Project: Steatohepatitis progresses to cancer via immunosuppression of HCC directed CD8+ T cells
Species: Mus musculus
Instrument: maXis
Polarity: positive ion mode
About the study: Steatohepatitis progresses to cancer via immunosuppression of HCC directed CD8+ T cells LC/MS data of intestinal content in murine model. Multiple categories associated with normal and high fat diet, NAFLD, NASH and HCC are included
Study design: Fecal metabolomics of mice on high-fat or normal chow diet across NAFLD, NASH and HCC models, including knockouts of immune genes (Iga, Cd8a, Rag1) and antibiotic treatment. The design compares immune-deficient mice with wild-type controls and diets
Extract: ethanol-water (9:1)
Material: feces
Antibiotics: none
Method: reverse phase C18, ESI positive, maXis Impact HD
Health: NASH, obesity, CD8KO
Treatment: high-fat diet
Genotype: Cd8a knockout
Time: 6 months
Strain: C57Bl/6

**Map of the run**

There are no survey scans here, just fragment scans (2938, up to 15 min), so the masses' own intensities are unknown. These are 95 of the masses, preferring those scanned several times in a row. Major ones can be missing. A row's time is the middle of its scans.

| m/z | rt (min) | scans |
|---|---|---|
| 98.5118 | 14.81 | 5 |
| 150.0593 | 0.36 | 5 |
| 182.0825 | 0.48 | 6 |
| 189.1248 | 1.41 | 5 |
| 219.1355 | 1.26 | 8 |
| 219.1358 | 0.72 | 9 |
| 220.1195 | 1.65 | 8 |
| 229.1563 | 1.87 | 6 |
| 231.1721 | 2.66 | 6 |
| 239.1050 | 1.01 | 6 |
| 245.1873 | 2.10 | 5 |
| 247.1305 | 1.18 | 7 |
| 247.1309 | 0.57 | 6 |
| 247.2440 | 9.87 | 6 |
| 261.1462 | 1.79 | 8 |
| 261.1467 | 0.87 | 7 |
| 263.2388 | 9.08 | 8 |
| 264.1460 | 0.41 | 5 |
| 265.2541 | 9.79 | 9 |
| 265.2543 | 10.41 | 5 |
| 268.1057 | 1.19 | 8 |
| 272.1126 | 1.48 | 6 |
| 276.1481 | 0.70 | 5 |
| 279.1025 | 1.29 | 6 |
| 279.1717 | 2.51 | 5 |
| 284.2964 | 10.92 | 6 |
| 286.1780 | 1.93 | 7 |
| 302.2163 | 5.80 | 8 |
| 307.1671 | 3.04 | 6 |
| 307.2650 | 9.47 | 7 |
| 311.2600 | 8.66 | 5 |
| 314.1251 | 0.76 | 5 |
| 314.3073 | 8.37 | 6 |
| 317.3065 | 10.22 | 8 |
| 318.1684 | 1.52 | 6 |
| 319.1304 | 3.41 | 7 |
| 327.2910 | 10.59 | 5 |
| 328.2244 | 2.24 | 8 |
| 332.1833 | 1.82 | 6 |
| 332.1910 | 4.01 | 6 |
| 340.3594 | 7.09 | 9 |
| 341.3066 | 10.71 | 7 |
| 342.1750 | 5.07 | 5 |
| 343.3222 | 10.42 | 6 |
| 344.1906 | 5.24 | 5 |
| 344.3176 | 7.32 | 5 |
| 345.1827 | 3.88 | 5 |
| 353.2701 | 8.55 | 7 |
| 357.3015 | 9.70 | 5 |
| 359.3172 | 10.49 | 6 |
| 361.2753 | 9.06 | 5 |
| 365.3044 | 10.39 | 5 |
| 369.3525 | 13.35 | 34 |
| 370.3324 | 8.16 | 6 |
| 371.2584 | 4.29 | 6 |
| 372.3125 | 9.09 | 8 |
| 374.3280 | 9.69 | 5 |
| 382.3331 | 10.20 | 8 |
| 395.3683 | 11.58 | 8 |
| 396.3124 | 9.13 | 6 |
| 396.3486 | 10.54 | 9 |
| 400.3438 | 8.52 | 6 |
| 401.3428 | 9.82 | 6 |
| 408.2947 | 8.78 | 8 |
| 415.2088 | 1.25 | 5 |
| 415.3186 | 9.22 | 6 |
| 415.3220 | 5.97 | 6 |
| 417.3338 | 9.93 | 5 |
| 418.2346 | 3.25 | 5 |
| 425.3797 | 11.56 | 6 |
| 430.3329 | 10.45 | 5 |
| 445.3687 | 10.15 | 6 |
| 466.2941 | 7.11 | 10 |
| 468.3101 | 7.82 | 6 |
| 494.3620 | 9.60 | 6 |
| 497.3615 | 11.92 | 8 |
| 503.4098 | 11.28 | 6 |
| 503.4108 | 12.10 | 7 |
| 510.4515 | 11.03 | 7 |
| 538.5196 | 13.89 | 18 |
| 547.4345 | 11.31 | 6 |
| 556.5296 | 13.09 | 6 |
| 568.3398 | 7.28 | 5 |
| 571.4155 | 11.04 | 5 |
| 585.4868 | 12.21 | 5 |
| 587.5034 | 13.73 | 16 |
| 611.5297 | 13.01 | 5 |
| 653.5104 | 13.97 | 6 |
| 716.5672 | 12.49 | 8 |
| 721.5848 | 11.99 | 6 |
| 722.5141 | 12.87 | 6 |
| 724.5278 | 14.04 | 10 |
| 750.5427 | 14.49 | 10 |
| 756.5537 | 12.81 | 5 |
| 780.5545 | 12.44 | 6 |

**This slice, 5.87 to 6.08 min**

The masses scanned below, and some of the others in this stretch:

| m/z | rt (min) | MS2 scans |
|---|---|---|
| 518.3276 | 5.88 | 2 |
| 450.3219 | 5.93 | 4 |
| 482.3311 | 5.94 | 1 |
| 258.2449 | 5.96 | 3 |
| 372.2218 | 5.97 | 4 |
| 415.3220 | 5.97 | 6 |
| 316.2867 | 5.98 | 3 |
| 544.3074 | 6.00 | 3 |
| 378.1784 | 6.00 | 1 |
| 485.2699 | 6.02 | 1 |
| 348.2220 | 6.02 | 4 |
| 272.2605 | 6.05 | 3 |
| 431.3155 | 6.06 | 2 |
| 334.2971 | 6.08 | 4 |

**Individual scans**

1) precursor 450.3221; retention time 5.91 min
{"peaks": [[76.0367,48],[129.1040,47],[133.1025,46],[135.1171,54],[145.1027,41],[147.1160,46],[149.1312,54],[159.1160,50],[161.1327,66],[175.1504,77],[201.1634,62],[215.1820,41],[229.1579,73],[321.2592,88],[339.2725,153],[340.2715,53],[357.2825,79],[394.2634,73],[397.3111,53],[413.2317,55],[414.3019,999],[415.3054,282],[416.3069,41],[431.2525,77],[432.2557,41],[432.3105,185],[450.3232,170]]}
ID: [M+H]+ of C26H43NO5; a weak lead is glycodeoxycholic acid, CC(CCC(=O)NCC(=O)O)C1CCC2C3CCC4CC(O)CCC4(C)C3CC(O)C12C or something close to it. This scan alone may not settle the call.
Ranked candidates for C26H43NO5 [M+H]+: glycodeoxycholic acid, CC(CCC(=O)NCC(=O)O)C1CCC2C3CCC4CC(O)CCC4(C)C3CC(O)C12C 42%; something else 58%
Peaks: m/z 133.1025 C10H13+; m/z 135.1171 C10H15+; m/z 145.1027 C11H13+; m/z 147.1160 C11H15+; m/z 159.1160 C12H15+; m/z 161.1327 C12H17+; m/z 201.1634 C15H21+; m/z 229.1579 C16H21O+; m/z 321.2592 C24H33+; m/z 414.3019 C26H40NO3+ (loss of 2 H2O); m/z 432.3105 C26H42NO4+ (loss of H2O); m/z 450.3232 C26H44NO5+ (precursor)

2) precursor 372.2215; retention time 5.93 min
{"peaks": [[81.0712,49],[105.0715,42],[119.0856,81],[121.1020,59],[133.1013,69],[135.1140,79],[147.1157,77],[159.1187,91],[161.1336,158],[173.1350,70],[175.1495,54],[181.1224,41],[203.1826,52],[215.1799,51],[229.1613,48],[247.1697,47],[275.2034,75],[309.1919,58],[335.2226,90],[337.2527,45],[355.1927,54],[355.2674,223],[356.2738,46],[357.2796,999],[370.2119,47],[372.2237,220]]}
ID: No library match. Formula: undetermined. By mass alone: 161.1336 C12H17+, 133.1013 C10H13+, 121.1020 C9H13+, 119.0856 C9H11+.

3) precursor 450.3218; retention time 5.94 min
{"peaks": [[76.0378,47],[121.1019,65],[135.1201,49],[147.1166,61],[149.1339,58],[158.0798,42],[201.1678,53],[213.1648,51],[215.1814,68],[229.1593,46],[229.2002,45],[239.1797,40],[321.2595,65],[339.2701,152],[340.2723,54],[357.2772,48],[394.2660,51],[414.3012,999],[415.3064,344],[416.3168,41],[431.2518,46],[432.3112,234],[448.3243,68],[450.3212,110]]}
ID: Formula C26H43NO5, ion [M+H]+. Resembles Glycoursodeoxycholic acid (CC(CCC(=O)NCC(=O)O)C1CCC2C3C(O)CC4CC(O)CCC4(C)C3CCC12C) but not peak for peak; possibly an isomer. The isomer glycodeoxycholic acid (CC(CCC(=O)NCC(=O)O)C1CCC2C3CCC4CC(O)CCC4(C)C3CC(O)C12C) fits about as well.
Peaks: m/z 121.1019 C9H13+; m/z 147.1166 C11H15+; m/z 213.1648 C16H21+; m/z 215.1814 C16H23+; m/z 229.1593 C16H21O+; m/z 239.1797 C18H23+; m/z 321.2595 C24H33+; m/z 339.2701 C24H35O+; m/z 414.3012 C26H40NO3+ (loss of 2 H2O); m/z 432.3112 C26H42NO4+ (loss of H2O); m/z 450.3212 C26H44NO5+ (precursor)

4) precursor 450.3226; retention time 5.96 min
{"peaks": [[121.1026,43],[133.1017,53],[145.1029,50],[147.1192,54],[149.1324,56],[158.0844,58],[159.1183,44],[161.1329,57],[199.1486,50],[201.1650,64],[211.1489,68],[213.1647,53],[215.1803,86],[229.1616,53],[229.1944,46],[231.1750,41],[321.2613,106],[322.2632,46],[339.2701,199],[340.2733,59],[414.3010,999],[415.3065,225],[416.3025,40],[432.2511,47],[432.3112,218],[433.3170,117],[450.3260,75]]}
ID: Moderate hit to Glycoursodeoxycholic acid, CC(CCC(=O)NCC(=O)O)C1CCC2C3C(O)CC4CC(O)CCC4(C)C3CCC12C; C26H43NO5 as [M+H]+. The formula is firmer than the structure. Could also be glycodeoxycholic acid (CC(CCC(=O)NCC(=O)O)C1CCC2C3CCC4CC(O)CCC4(C)C3CC(O)C12C).
Peaks: m/z 121.1026 C9H13+; m/z 161.1329 C12H17+; m/z 199.1486 C15H19+; m/z 201.1650 C15H21+; m/z 211.1489 C16H19+; m/z 213.1647 C16H21+; m/z 215.1803 C16H23+; m/z 229.1944 C17H25+; m/z 339.2701 C24H35O+; m/z 414.3010 C26H40NO3+ (loss of 2 H2O); m/z 432.3112 C26H42NO4+ (loss of H2O); m/z 433.3170 C26H43NO4+•; m/z 450.3260 C26H44NO5+ (precursor)

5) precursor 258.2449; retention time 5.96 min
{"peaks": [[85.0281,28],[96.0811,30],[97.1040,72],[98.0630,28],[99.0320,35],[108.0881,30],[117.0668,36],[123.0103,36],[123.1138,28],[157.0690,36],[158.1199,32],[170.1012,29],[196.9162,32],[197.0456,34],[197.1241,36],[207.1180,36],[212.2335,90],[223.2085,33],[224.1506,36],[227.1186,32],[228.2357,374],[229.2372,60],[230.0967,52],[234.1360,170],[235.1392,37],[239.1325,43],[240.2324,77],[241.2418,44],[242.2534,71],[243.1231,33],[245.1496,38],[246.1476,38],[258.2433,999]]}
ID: Tentative composition C15H32NO2+.

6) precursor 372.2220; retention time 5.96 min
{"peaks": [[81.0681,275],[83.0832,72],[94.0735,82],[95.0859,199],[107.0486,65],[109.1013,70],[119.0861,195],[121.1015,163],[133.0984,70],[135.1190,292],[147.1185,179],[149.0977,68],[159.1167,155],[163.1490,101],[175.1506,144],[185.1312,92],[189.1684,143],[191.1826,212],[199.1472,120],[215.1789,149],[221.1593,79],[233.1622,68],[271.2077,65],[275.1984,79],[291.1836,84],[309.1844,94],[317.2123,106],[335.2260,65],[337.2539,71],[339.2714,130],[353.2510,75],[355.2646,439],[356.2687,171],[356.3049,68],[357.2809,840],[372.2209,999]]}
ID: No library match. Formula: undetermined. By mass alone: 163.1490 C12H19+, 159.1167 C12H15+, 121.1015 C9H13+, 119.0861 C9H11+, 109.1013 C8H13+, 95.0859 C7H11+.

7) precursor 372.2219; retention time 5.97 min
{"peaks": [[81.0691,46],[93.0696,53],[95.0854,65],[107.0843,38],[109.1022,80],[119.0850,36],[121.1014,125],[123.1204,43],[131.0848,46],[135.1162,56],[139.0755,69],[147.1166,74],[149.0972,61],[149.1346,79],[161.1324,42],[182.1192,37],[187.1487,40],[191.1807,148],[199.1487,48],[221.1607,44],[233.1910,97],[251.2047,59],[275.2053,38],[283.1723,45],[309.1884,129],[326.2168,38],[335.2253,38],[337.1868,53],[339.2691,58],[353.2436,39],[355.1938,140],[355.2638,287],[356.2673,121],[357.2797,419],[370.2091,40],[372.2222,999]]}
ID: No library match. Formula: undetermined. Mass differences fit NH3 to 355.1938. By mass alone: 161.1324 C12H17+, 149.0972 C10H13O+, 147.1166 C11H15+, 121.1014 C9H13+, 109.1022 C8H13+, 95.0854 C7H11+, 93.0696 C7H9+.

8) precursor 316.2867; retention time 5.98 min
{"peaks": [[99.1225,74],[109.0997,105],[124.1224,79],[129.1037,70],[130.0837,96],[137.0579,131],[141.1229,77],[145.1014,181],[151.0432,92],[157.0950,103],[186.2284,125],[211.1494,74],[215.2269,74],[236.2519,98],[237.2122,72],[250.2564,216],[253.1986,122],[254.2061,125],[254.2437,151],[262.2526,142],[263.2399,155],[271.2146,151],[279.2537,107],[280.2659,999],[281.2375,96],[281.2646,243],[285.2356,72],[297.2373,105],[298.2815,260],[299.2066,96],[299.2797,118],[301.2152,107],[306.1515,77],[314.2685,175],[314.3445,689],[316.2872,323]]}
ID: Tentative composition C18H38NO3+.

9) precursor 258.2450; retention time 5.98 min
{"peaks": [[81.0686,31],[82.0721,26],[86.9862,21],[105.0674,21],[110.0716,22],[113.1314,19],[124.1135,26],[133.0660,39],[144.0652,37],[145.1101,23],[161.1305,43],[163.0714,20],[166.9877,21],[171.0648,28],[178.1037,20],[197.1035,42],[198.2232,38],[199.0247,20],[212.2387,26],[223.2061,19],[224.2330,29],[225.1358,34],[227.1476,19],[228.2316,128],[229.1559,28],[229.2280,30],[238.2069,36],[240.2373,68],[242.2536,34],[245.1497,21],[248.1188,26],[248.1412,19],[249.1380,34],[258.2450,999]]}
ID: Tentative composition C15H32NO2+.

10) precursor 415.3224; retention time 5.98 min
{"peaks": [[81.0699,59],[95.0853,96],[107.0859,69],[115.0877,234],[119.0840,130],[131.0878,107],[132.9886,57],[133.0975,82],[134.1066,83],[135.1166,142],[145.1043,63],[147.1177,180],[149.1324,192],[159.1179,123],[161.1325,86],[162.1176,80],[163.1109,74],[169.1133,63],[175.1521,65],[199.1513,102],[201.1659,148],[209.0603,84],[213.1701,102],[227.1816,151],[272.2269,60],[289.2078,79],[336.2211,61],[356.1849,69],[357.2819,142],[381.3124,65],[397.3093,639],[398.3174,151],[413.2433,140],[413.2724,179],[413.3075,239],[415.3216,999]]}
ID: Ion formula C27H43O3+; adduct and structure open.
Peaks: m/z 81.0699 C6H9+; m/z 95.0853 C7H11+; m/z 107.0859 C8H11+; m/z 135.1166 C10H15+; m/z 147.1177 C11H15+; m/z 149.1324 C11H17+; m/z 159.1179 C12H15+; m/z 161.1325 C12H17+; m/z 163.1109 C11H15O+; m/z 227.1816 C17H23+; m/z 357.2819 C24H37O2+ (loss of C3H6O); m/z 397.3093 C27H41O2+ (loss of H2O); m/z 398.3174 C27H42O2+•; m/z 415.3216 C27H43O3+ (precursor)

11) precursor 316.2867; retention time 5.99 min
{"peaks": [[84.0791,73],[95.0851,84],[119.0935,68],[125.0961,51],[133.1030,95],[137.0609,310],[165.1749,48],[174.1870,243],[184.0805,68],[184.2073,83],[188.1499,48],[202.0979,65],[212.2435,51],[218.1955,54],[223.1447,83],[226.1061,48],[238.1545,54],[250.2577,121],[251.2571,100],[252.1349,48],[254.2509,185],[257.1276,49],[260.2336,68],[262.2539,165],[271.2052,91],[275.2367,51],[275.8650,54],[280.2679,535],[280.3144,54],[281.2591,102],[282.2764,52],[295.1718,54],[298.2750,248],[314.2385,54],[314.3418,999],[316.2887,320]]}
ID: Tentative composition C18H38NO3+.

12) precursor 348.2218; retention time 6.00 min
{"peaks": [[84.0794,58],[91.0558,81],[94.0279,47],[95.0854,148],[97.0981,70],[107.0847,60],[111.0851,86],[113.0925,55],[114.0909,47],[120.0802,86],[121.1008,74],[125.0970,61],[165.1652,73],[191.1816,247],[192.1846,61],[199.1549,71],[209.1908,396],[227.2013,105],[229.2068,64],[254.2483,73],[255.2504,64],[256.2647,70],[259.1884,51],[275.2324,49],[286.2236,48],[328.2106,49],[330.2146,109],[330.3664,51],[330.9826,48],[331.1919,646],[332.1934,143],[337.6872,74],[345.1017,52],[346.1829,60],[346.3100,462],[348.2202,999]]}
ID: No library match. Formula: undetermined. By mass alone: 165.1652 C12H21+, 125.0970 C8H13O+, 95.0854 C7H11+.

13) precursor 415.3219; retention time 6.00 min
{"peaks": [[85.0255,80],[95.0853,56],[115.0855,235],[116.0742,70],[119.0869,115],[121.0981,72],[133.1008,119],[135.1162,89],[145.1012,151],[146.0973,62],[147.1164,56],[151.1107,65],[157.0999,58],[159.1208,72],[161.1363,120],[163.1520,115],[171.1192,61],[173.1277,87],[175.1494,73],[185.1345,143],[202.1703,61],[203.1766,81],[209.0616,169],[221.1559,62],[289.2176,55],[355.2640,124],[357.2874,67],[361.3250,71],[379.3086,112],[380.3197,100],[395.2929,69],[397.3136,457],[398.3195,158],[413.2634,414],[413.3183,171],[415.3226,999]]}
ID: Ion formula C27H43O3+; adduct and structure open.

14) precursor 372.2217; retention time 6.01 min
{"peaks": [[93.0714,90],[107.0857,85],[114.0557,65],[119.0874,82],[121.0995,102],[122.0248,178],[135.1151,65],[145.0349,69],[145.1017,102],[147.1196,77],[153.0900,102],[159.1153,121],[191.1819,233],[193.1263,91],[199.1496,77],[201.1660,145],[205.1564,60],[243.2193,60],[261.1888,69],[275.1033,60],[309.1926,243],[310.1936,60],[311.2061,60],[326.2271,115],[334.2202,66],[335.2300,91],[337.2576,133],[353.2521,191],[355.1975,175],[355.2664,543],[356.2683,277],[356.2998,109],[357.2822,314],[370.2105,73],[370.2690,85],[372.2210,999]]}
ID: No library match. Formula: undetermined. By mass alone: 145.1017 C11H13+, 114.0557 C5H8NO2+, 107.0857 C8H11+.

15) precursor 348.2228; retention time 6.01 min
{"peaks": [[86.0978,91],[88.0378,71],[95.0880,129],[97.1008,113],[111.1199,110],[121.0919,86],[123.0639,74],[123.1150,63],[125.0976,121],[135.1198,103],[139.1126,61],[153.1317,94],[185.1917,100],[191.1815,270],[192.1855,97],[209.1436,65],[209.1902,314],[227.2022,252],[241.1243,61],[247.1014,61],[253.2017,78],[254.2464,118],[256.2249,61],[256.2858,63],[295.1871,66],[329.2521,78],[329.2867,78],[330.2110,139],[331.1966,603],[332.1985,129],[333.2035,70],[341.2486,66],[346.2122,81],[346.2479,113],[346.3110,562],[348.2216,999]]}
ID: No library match. Formula: undetermined. Mass differences fit NH3 to 331.1966, H2O to 330.2110. By mass alone: 139.1126 C9H15O+, 97.1008 C7H13+, 86.0978 C5H12N+. Often a marker: 86.0978 (leucine or isoleucine immonium); isomers are possible.

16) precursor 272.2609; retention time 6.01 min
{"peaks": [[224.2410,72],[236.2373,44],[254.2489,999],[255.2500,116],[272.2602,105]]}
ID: Ion formula C16H34NO2+; adduct and structure open. This scan alone may not settle the call.
Peaks: m/z 236.2373 C16H30N+ (loss of 2 H2O); m/z 254.2489 C16H32NO+ (loss of H2O); m/z 272.2602 C16H34NO2+ (precursor)

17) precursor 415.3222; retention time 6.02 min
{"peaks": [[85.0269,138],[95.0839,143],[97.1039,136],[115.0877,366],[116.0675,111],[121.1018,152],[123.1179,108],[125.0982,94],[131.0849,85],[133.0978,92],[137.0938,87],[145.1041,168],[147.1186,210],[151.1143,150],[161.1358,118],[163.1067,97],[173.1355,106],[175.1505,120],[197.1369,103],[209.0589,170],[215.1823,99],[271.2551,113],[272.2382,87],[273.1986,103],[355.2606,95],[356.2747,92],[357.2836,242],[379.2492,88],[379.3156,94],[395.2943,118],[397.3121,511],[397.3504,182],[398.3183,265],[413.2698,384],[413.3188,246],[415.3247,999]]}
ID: Ion formula C27H43O3+; adduct and structure open. Much of the strong signal is not assigned to this ion.

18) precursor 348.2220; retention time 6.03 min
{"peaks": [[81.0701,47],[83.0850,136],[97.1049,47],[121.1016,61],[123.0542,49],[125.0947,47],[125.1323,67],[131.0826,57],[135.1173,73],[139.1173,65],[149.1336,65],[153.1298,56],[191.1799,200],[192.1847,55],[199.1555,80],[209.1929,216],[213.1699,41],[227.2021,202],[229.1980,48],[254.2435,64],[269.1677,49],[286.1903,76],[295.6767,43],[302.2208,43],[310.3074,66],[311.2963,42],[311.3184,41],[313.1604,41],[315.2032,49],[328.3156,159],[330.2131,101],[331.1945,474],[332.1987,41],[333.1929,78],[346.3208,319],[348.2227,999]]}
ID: Tentative composition C17H34NO4S+.

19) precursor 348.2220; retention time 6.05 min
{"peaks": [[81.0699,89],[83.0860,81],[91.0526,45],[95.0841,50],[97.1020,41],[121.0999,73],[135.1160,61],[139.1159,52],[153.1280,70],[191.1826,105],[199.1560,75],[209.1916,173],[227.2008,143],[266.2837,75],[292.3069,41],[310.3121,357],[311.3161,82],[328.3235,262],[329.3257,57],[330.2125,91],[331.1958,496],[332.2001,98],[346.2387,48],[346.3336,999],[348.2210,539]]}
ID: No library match. Formula: undetermined. Mass differences fit NH3 to 331.1958. By mass alone: 83.0860 C6H11+, 81.0699 C6H9+.

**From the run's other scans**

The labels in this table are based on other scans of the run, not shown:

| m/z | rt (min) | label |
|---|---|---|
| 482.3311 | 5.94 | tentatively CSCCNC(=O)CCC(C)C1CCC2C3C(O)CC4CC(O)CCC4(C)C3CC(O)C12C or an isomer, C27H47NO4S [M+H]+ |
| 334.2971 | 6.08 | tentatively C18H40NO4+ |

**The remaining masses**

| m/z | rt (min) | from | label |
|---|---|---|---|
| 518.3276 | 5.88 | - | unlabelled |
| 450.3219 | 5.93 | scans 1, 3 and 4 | tentatively glycodeoxycholic acid or an isomer, C26H43NO5 [M+H]+ |
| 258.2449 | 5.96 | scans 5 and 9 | tentatively C15H32NO2+ |
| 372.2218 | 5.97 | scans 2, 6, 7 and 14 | unlabelled |
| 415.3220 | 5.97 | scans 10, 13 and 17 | C27H43O3+ |
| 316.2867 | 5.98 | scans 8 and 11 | tentatively C18H38NO3+ |
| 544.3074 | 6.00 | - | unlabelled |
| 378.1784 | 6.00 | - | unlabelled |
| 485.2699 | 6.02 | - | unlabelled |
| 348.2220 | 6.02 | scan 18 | tentatively C17H34NO4S+ |
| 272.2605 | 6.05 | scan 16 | probably C16H34NO2+ |
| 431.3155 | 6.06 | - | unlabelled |